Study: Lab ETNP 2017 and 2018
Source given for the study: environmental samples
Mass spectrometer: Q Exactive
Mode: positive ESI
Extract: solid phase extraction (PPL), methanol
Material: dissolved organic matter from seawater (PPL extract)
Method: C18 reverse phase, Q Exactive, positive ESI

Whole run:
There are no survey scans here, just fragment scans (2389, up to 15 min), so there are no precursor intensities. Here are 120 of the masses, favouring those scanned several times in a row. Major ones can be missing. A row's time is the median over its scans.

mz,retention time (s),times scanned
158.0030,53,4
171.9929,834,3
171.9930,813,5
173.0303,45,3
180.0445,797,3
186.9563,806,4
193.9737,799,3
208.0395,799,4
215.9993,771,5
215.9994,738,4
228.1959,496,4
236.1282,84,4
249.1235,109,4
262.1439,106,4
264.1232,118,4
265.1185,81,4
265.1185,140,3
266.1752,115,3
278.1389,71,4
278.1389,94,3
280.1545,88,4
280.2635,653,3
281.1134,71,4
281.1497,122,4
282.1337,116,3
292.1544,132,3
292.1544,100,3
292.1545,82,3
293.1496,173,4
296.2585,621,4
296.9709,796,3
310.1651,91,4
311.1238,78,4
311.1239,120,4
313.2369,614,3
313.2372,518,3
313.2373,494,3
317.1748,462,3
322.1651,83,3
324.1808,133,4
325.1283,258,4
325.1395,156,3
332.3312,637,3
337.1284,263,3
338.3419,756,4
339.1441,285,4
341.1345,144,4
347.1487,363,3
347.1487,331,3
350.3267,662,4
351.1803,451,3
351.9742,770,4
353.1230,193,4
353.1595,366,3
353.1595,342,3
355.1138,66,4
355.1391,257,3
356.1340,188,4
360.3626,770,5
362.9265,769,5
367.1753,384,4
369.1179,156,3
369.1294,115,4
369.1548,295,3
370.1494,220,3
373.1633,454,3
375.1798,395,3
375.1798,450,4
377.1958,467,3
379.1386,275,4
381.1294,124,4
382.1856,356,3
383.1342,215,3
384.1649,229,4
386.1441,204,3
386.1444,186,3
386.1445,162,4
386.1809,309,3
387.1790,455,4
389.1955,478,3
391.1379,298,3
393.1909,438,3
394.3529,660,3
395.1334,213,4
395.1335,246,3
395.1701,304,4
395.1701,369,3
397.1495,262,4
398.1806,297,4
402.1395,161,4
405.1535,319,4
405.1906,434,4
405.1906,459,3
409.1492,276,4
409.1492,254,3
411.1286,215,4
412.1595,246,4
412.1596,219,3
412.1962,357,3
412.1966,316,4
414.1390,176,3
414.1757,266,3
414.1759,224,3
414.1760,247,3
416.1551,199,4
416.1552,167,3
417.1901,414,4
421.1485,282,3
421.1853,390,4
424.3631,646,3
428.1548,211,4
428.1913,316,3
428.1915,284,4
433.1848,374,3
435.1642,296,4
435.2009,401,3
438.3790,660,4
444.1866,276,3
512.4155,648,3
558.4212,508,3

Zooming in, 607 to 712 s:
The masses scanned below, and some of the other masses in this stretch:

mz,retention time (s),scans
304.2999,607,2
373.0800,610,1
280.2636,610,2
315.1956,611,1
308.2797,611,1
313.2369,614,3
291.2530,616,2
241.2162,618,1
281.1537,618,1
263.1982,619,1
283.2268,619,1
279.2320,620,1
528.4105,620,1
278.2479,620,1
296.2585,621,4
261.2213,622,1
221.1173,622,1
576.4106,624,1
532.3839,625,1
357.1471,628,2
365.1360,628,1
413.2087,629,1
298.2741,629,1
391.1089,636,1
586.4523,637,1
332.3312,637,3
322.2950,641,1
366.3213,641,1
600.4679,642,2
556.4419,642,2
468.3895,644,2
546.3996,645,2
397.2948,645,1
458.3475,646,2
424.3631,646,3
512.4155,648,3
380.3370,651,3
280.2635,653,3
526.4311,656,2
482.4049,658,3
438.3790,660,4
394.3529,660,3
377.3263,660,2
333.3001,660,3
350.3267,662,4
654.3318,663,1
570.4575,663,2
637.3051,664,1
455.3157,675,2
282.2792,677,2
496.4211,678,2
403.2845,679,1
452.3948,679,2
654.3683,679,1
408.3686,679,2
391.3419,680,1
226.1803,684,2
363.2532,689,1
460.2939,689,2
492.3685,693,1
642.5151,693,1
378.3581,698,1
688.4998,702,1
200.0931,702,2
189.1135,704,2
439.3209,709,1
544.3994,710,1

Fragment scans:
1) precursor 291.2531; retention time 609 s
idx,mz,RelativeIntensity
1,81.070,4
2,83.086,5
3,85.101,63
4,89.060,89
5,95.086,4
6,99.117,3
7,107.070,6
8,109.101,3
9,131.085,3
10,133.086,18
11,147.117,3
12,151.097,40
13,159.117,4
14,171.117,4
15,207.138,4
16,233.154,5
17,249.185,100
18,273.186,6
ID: Likely formula C16H34O4 ([M+H]+, ion C16H35O4+). Estimated probability 0.92.
Annotated peaks: 151.097 = C6H15O4+; 107.070 = C4H11O3+; 85.101 = C6H13+; 83.086 = C6H11+

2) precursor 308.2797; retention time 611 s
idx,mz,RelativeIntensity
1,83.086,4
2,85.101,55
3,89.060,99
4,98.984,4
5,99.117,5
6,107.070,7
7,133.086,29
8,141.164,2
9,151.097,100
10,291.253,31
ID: Appears at about the same time as scan 1, and together they fit one molecule, C16H34O4, as [M+H]+ there and [M+NH4]+ here. Tentatively 2-[2-(2-decoxyethoxy)ethoxy]ethanol, CCCCCCCCCCOCCOCCOCCO or a related isomer (C16H34O4, [M+NH4]+). Estimated probability 0.56.
Annotated peaks: 291.253 = C16H35O4+ loss of NH3; 151.097 = C6H15O4+; 107.070 = C4H11O3+; 99.117 = C7H15+; 85.101 = C6H13+; 83.086 = C6H11+

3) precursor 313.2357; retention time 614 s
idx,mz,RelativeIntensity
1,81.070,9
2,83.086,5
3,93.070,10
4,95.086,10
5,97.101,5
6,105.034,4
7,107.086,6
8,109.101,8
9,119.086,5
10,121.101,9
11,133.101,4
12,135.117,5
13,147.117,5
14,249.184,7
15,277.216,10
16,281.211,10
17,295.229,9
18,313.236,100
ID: Small ions: 135.117 C10H15+, 121.101 C9H13+, 109.101 C8H13+, 107.086 C8H11+, 97.101 C7H13+, 95.086 C7H11+, 93.070 C7H9+, 83.086 C6H11+, 81.070 C6H9+. No formula scored well. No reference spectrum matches.

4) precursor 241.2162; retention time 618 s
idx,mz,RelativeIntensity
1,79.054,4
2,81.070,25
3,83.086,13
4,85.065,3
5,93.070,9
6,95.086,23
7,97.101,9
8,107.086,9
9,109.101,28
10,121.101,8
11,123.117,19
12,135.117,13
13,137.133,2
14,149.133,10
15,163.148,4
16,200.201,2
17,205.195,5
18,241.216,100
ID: Ion formula C15H29O2+; adduct and structure open. Estimated probability 1.00.
Annotated peaks: 241.216 = C15H29O2+ (precursor); 205.195 = C15H25+ loss of 2 H2O; 163.148 = C12H19+; 137.133 = C10H17+; 123.117 = C9H15+; 121.101 = C9H13+; 109.101 = C8H13+; 107.086 = C8H11+; 97.101 = C7H13+; 95.086 = C7H11+; 93.070 = C7H9+; 85.065 = C5H9O+; 83.086 = C6H11+; 81.070 = C6H9+; 79.054 = C6H7+

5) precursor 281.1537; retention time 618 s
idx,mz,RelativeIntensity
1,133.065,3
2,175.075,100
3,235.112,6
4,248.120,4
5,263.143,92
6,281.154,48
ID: Likely formula C19H20O2 ([M+H]+, ion C19H21O2+). Estimated probability 0.84.
Annotated peaks: 281.154 = C19H21O2+ (precursor); 263.143 = C19H19O+ loss of H2O; 235.112 = C17H15O+ loss of C2H6O; 175.075 = C11H11O2+

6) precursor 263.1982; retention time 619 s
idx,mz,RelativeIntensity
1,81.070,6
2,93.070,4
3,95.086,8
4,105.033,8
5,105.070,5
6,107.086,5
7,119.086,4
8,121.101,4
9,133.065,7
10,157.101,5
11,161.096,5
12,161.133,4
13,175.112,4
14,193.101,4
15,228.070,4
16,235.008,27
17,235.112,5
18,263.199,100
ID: Ion formula C15H28NaO2+; adduct and structure open. Another ion of the same compound would help confirm this.

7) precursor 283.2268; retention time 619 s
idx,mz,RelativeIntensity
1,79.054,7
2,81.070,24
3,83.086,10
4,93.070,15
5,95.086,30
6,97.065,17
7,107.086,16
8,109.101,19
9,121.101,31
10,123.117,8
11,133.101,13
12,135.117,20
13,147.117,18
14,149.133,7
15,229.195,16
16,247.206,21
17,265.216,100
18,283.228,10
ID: Level 3: related to FA 18:2;O, with -CH2 (-14.0157 Da). Formula C17H30O3, [M+H]+. Probably one CH2 fewer (demethylated form or lower homolog); the site is not known. The scaffold is a hypothesis.
Annotated peaks: 283.228 = C17H31O3+ (precursor); 265.216 = C17H29O2+ loss of H2O; 247.206 = C17H27O+ loss of 2 H2O; 229.195 = C17H25+ loss of 3 H2O; 149.133 = C11H17+; 147.117 = C11H15+; 135.117 = C10H15+; 133.101 = C10H13+; 123.117 = C9H15+; 121.101 = C9H13+; 109.101 = C8H13+; 107.086 = C8H11+; 97.065 = C6H9O+; 95.086 = C7H11+; 93.070 = C7H9+; 83.086 = C6H11+; 81.070 = C6H9+; 79.054 = C6H7+

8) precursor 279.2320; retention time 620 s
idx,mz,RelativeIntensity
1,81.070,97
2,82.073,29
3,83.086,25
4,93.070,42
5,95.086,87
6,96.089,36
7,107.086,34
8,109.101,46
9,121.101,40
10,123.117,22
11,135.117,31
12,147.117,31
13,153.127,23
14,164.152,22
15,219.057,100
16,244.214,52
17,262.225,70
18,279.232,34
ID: Ion formula C18H31O2+; adduct and structure open. Estimated probability 1.00.
Annotated peaks: 279.232 = C18H31O2+ (precursor); 153.127 = C10H17O+; 147.117 = C11H15+; 135.117 = C10H15+; 123.117 = C9H15+; 121.101 = C9H13+; 109.101 = C8H13+; 107.086 = C8H11+; 95.086 = C7H11+; 93.070 = C7H9+; 83.086 = C6H11+; 81.070 = C6H9+

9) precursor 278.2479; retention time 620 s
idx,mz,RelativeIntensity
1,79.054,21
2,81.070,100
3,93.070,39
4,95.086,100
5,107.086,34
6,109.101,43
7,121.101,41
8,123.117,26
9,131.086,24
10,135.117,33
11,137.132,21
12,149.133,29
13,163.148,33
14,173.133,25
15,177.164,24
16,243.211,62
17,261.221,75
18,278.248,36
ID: Ion formula C18H32NO+; adduct and structure open. Estimated probability 0.96.
Annotated peaks: 278.248 = C18H32NO+ (precursor); 261.221 = C18H29O+ loss of NH3; 243.211 = C18H27+ loss of H2O + NH3; 177.164 = C13H21+; 163.148 = C12H19+; 149.133 = C11H17+; 137.132 = C10H17+; 135.117 = C10H15+; 131.086 = C10H11+; 123.117 = C9H15+; 121.101 = C9H13+; 109.101 = C8H13+; 107.086 = C8H11+; 95.086 = C7H11+; 93.070 = C7H9+; 81.070 = C6H9+; 79.054 = C6H7+

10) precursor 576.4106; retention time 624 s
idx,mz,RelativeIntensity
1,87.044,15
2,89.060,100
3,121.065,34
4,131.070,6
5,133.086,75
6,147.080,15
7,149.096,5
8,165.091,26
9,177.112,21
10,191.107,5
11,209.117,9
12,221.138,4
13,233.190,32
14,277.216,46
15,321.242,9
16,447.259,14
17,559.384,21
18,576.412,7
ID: [M+NH4]+ of C30H54O9; best candidate, uncertain: Anapoe-X-114, CC(C)(C)CC(C)(C)c1ccc(OCCOCCOCCOCCOCCOCCOCCOCCO)cc1. Estimated probability 0.53.
Chance of each structure for C30H54O9 [M+NH4]+: Anapoe-X-114, CC(C)(C)CC(C)(C)c1ccc(OCCOCCOCCOCCOCCOCCOCCOCCO)cc1: 0.53; CCCCCCCCc1ccc(OCCOCCOCCOCCOCCOCCOCCOCCO)cc1: 0.11; not listed: 0.36
Annotated peaks: 576.412 = C30H58NO9+ (precursor); 559.384 = C30H55O9+ loss of NH3; 447.259 = C22H39O9+; 277.216 = C18H29O2+; 233.190 = C16H25O+; 209.117 = C12H17O3+; 191.107 = C12H15O2+; 177.112 = C8H17O4+; 165.091 = C10H13O2+; 149.096 = C10H13O+; 147.080 = C10H11O+; 133.086 = C6H13O3+; 131.070 = C6H11O3+; 121.065 = C8H9O+; 89.060 = C4H9O2+; 87.044 = C4H7O2+

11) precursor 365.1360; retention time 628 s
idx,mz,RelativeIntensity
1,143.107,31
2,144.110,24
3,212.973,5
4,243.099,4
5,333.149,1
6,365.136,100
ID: Likely formula C20H22O5 ([M+Na]+, ion C20H22NaO5+). A better scan would help confirm this. Estimated probability 0.84.
Annotated peaks: 365.136 = C20H22NaO5+ (precursor); 243.099 = C13H16NaO3+; 143.107 = C8H15O2+

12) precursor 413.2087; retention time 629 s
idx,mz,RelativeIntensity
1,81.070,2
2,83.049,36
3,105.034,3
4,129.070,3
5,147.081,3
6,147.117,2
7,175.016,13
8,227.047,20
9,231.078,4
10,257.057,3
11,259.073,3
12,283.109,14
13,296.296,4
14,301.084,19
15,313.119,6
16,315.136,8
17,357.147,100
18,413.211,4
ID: Tentative composition C21H34O6P+. Estimated probability 0.53.
Annotated peaks: 413.211 = C21H34O6P+ (precursor); 357.147 = C17H26O6P+ loss of C4H8; 315.136 = C15H24O5P+ loss of C6H10O; 313.119 = C15H22O5P+; 301.084 = C13H18O6P+; 283.109 = C14H20O4P+; 227.047 = C10H12O4P+; 175.016 = C6H8O4P+; 83.049 = C5H7O+

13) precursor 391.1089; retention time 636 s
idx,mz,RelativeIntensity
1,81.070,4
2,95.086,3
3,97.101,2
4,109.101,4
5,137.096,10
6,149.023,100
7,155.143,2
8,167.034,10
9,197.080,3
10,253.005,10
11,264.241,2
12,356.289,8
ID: Small ions: 137.096 C9H13O+. Tentative formulas, best first: C23H20O4P+, score 0.76. The first would be C23H19O4P as [M+H]+. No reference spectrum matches.

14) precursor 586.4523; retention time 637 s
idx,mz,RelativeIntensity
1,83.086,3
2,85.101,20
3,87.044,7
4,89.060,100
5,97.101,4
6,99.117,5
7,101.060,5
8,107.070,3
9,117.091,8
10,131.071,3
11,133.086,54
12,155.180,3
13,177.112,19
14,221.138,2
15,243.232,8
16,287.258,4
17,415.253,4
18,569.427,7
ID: Tentatively CCCCCCCCCCCOCCOCCOCCOCCOCCOCCOCCOCCOCCO or a related isomer (C29H60O10, [M+NH4]+). Estimated probability 0.60.
Annotated peaks: 569.427 = C29H61O10+ loss of NH3; 287.258 = C17H35O3+; 243.232 = C15H31O2+; 177.112 = C8H17O4+; 133.086 = C6H13O3+; 117.091 = C6H13O2+; 101.060 = C5H9O2+; 99.117 = C7H15+; 89.060 = C4H9O2+; 87.044 = C4H7O2+; 85.101 = C6H13+

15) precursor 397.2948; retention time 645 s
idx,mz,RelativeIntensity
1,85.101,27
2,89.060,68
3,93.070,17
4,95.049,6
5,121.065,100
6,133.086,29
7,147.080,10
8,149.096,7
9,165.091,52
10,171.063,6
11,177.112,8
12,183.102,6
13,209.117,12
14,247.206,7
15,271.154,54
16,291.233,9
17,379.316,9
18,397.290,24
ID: Likely formula C23H40O5 ([M+H]+, ion C23H41O5+). Estimated probability 0.98.
Chance of each structure for C23H40O5 [M+H]+: CCCCCCC(C)(C)c1ccc(OCCOCCOCCOCCO)cc1: 0.25; nonoxynol 4, CCCCCCCCCc1ccc(OCCOCCOCCOCCO)cc1: 0.19; not listed: 0.56
Annotated peaks: 397.290 = C23H41O5+ (precursor); 291.233 = C19H31O2+; 271.154 = C14H23O5+; 247.206 = C17H27O+; 209.117 = C12H17O3+; 183.102 = C10H15O3+; 165.091 = C10H13O2+; 149.096 = C10H13O+; 147.080 = C10H11O+; 121.065 = C8H9O+; 95.049 = C6H7O+; 93.070 = C7H9+; 85.101 = C6H13+

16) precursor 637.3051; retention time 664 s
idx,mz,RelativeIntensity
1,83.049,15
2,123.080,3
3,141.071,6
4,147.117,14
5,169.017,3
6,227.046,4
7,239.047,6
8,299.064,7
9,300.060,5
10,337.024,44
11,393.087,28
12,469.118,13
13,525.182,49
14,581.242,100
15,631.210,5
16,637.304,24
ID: [M+H]+ of C33H50O8P2; best candidate, uncertain: CC(C)(C)c1ccc(OP2(=O)OCC3(CO2)COP(=O)(Oc2ccc(C(C)(C)C)cc2C(C)(C)C)OC3)c(C(C)(C)C)c1. Estimated probability 0.64.
Chance of each structure for C33H50O8P2 [M+H]+: CC(C)(C)c1ccc(OP2(=O)OCC3(CO2)COP(=O)(Oc2ccc(C(C)(C)C)cc2C(C)(C)C)OC3)c(C(C)(C)C)c1: 0.64; not listed: 0.36
Annotated peaks: 637.304 = C33H51O8P2+ (precursor); 581.242 = C29H43O8P2+ loss of C4H8; 469.118 = C21H27O8P2+; 393.087 = C15H23O8P2+; 337.024 = C11H15O8P2+; 239.047 = C11H12O4P+; 227.046 = C10H12O4P+; 147.117 = C11H15+; 141.071 = C11H9+; 83.049 = C5H7O+

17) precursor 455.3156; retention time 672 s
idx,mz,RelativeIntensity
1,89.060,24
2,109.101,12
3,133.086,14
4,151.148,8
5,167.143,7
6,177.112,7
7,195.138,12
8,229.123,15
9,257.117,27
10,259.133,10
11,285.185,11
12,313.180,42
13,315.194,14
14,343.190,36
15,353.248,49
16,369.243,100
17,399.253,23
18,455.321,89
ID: Mass differences fit C4H8 to 399.253. Small ions: 167.143 C11H19O+, 151.148 C11H19+, 133.086 C6H13O3+, 109.101 C8H13+, 89.060 C4H9O2+. No formula scored well. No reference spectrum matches.

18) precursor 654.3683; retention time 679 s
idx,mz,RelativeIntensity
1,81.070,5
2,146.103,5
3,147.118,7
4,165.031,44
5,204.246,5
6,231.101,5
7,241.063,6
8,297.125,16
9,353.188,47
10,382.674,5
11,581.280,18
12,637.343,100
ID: Mass differences fit NH3 to 637.343. Small ions: 81.070 C6H9+. No formula scored well. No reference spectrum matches.

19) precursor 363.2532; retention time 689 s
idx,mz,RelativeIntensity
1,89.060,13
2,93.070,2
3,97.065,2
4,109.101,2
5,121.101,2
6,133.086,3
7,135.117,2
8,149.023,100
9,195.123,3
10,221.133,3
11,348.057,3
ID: Likely formula C22H34O4 ([M+H]+, ion C22H35O4+). Estimated probability 0.93.
Chance of each structure for C22H34O4 [M+H]+: Diisoheptyl phthalate, CC(C)CCCCOC(=O)c1ccccc1C(=O)OCCCCC(C)C: 0.08; Diheptyl phthalate, CCCCCCCOC(=O)c1ccccc1C(=O)OCCCCCCC: 0.05; not listed: 0.87
Annotated peaks: 149.023 = C8H5O3+

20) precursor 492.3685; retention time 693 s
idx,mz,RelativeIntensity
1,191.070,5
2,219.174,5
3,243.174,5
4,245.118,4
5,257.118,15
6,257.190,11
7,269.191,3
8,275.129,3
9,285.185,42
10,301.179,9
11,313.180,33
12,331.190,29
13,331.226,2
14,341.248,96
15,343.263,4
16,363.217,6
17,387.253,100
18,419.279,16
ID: Tentative composition C29H50NO5+. Another ion of the same compound would help confirm this. Some main peaks are unassigned, so the spectrum may be mixed.

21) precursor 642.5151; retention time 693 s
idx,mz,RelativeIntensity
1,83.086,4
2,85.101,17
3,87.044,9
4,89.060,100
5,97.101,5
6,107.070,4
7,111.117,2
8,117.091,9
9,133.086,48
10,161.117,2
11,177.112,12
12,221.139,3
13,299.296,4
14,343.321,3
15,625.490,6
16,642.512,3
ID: Tentatively CCCCCCCCCCCCCCCOCCOCCOCCOCCOCCOCCOCCOCCOCCO or a related isomer (C33H68O10, [M+NH4]+). Estimated probability 0.51. Class: Organooxygen compounds.
Annotated peaks: 642.512 = C33H72NO10+ (precursor); 625.490 = C33H69O10+ loss of NH3; 177.112 = C8H17O4+; 133.086 = C6H13O3+; 117.091 = C6H13O2+; 97.101 = C7H13+; 89.060 = C4H9O2+; 87.044 = C4H7O2+; 85.101 = C6H13+; 83.086 = C6H11+

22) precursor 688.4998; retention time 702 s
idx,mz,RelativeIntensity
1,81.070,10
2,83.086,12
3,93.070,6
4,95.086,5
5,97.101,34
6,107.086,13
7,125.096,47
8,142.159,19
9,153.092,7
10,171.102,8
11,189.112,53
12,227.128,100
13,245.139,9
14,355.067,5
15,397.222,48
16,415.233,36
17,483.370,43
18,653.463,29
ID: Tentative composition C37H70NO10+.
Annotated peaks: 653.463 = C37H65O9+ loss of H2O + NH3; 483.370 = C28H51O6+; 415.233 = C21H35O8+; 245.139 = C12H21O5+; 227.128 = C12H19O4+; 189.112 = C9H17O4+; 171.102 = C9H15O3+; 153.092 = C9H13O2+; 125.096 = C8H13O+; 107.086 = C8H11+; 97.101 = C7H13+; 95.086 = C7H11+; 93.070 = C7H9+; 83.086 = C6H11+; 81.070 = C6H9+

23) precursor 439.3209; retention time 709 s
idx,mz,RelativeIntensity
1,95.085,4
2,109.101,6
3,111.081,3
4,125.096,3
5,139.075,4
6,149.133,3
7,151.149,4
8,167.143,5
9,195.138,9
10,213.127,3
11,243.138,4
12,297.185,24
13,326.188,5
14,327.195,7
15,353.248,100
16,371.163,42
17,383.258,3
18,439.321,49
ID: Ion formula C29H43O3+; adduct and structure open. A better scan would help confirm this. Estimated probability 0.95.
Annotated peaks: 439.321 = C29H43O3+ (precursor); 353.248 = C24H33O2+ loss of C5H10O; 327.195 = C21H27O3+; 297.185 = C20H25O2+; 195.138 = C12H19O2+; 167.143 = C11H19O+; 109.101 = C8H13+

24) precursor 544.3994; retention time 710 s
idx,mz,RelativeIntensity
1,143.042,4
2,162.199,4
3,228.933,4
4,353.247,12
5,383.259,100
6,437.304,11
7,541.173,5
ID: Tentative formulas, best first: C33H54NO5+, score 0.48. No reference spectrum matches.

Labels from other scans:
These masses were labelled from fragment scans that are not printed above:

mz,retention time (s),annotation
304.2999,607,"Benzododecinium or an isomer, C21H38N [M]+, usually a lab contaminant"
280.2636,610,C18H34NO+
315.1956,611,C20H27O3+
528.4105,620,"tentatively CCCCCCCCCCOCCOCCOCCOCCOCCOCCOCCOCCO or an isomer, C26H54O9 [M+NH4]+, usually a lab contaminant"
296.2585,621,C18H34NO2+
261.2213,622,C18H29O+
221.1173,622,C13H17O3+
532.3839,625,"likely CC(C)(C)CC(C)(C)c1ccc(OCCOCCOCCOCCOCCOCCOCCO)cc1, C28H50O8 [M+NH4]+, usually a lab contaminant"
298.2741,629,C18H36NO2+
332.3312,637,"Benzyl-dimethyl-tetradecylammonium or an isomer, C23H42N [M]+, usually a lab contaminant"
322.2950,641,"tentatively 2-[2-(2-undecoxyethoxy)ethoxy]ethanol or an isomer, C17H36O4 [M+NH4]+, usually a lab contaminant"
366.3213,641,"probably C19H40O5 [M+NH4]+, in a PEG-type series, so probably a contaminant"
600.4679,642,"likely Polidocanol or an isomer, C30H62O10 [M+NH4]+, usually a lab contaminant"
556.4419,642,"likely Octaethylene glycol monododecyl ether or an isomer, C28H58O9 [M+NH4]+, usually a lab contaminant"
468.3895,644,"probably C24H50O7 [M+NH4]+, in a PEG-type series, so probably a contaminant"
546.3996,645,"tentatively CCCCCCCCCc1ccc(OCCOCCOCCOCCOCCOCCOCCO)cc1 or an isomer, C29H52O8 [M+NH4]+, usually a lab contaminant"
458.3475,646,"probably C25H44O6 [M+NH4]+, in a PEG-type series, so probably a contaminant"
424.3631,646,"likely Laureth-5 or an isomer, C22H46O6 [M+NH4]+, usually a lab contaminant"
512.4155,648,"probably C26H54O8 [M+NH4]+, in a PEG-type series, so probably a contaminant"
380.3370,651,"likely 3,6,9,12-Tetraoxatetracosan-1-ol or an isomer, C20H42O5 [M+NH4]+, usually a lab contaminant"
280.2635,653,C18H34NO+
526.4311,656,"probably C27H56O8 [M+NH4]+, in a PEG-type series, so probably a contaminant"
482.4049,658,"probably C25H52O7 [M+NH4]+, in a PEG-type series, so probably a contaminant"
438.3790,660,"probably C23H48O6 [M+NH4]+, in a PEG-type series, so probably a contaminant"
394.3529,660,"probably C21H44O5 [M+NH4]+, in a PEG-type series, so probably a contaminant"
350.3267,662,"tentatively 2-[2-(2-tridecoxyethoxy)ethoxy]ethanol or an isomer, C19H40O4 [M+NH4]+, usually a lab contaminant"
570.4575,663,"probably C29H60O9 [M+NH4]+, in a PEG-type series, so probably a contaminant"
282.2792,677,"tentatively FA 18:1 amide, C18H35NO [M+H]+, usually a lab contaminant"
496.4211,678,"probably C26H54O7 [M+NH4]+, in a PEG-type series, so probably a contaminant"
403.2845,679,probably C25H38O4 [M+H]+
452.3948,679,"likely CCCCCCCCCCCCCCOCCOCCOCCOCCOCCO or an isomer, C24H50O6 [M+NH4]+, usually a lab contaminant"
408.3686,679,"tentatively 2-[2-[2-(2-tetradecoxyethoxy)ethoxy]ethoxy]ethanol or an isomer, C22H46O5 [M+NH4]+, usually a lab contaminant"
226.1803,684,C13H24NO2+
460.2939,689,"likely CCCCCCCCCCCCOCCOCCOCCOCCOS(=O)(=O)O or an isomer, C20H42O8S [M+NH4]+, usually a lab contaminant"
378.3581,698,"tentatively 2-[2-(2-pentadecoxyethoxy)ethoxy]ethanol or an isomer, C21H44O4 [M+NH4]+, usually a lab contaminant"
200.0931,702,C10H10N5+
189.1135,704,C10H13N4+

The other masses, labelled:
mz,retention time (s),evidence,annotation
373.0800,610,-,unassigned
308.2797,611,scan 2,"tentatively 2-[2-(2-decoxyethoxy)ethoxy]ethanol or an isomer, C16H34O4 [M+NH4]+, usually a lab contaminant"
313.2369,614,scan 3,unassigned
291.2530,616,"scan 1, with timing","probably [M+H]+ of the molecule that gives 308.2797 (tentatively 2-[2-(2-decoxyethoxy)ethoxy]ethanol or an isomer), usually a lab contaminant"
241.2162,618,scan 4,C15H29O2+
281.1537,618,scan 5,probably C19H20O2 [M+H]+
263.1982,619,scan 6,probably C15H28NaO2+
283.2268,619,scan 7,probably C17H30O3 [M+H]+
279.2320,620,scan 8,C18H31O2+
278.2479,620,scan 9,C18H32NO+
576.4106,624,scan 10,"tentatively Anapoe-X-114, C30H54O9 [M+NH4]+, usually a lab contaminant"
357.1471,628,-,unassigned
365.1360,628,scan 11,probably C20H22O5 [M+Na]+
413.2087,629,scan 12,tentatively C21H34O6P+
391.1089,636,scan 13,unassigned
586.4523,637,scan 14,"tentatively CCCCCCCCCCCOCCOCCOCCOCCOCCOCCOCCOCCOCCO or an isomer, C29H60O10 [M+NH4]+, usually a lab contaminant"
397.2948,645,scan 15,probably C23H40O5 [M+H]+
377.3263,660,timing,"probably [M+H]+ of the molecule that gives 394.3529 (C21H44O5), in a PEG-type series, so probably a contaminant"
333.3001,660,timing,"probably [M+H]+ of the molecule that gives 350.3267 (tentatively 2-[2-(2-tridecoxyethoxy)ethoxy]ethanol or an isomer), usually a lab contaminant"
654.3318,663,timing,"probably [M+NH4]+ of the molecule that gives 637.3051 (C33H50O8P2), usually a lab contaminant"
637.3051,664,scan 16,"tentatively CC(C)(C)c1ccc(OP2(=O)OCC3(CO2)COP(=O)(Oc2ccc(C(C)(C)C)cc2C(C)(C)C)OC3)c(C(C)(C)C)c1, C33H50O8P2 [M+H]+, usually a lab contaminant"
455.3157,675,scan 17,unassigned
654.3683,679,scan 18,unassigned
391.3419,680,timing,"probably [M+H]+ of the molecule that gives 408.3686 (C22H46O5), usually a lab contaminant"
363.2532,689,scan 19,probably C22H34O4 [M+H]+
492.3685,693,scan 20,tentatively C29H50NO5+ (the spectrum may be mixed)
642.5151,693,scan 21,"tentatively CCCCCCCCCCCCCCCOCCOCCOCCOCCOCCOCCOCCOCCOCCO or an isomer, C33H68O10 [M+NH4]+, usually a lab contaminant"
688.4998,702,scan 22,tentatively C37H70NO10+
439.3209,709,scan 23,probably C29H43O3+
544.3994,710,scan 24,unassigned

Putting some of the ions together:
- At 611 s, 2 masses probably come from one molecule, tentatively 2-[2-(2-decoxyethoxy)ethoxy]ethanol or an isomer (C16H34O4), usually a lab contaminant: 308.2797 [M+NH4]+ and 291.2530 [M+H]+.
- At 660 s, 2 masses probably come from one molecule, C21H44O5, in a PEG-type series, so probably a contaminant: 394.3529 [M+NH4]+ and 377.3263 [M+H]+.
- At 662 s, 2 masses probably come from one molecule, tentatively 2-[2-(2-tridecoxyethoxy)ethoxy]ethanol or an isomer (C19H40O4), usually a lab contaminant: 350.3267 [M+NH4]+ and 333.3001 [M+H]+.
- At 664 s, 2 masses probably come from one molecule, tentatively CC(C)(C)c1ccc(OP2(=O)OCC3(CO2)COP(=O)(Oc2ccc(C(C)(C)C)cc2C(C)(C)C)OC3)c(C(C)(C)C)c1 (C33H50O8P2), usually a lab contaminant: 637.3051 [M+H]+ and 654.3318 [M+NH4]+.
- At 679 s, 2 masses probably come from one molecule, tentatively 2-[2-[2-(2-tetradecoxyethoxy)ethoxy]ethoxy]ethanol or an isomer (C22H46O5), usually a lab contaminant: 408.3686 [M+NH4]+ and 391.3419 [M+H]+.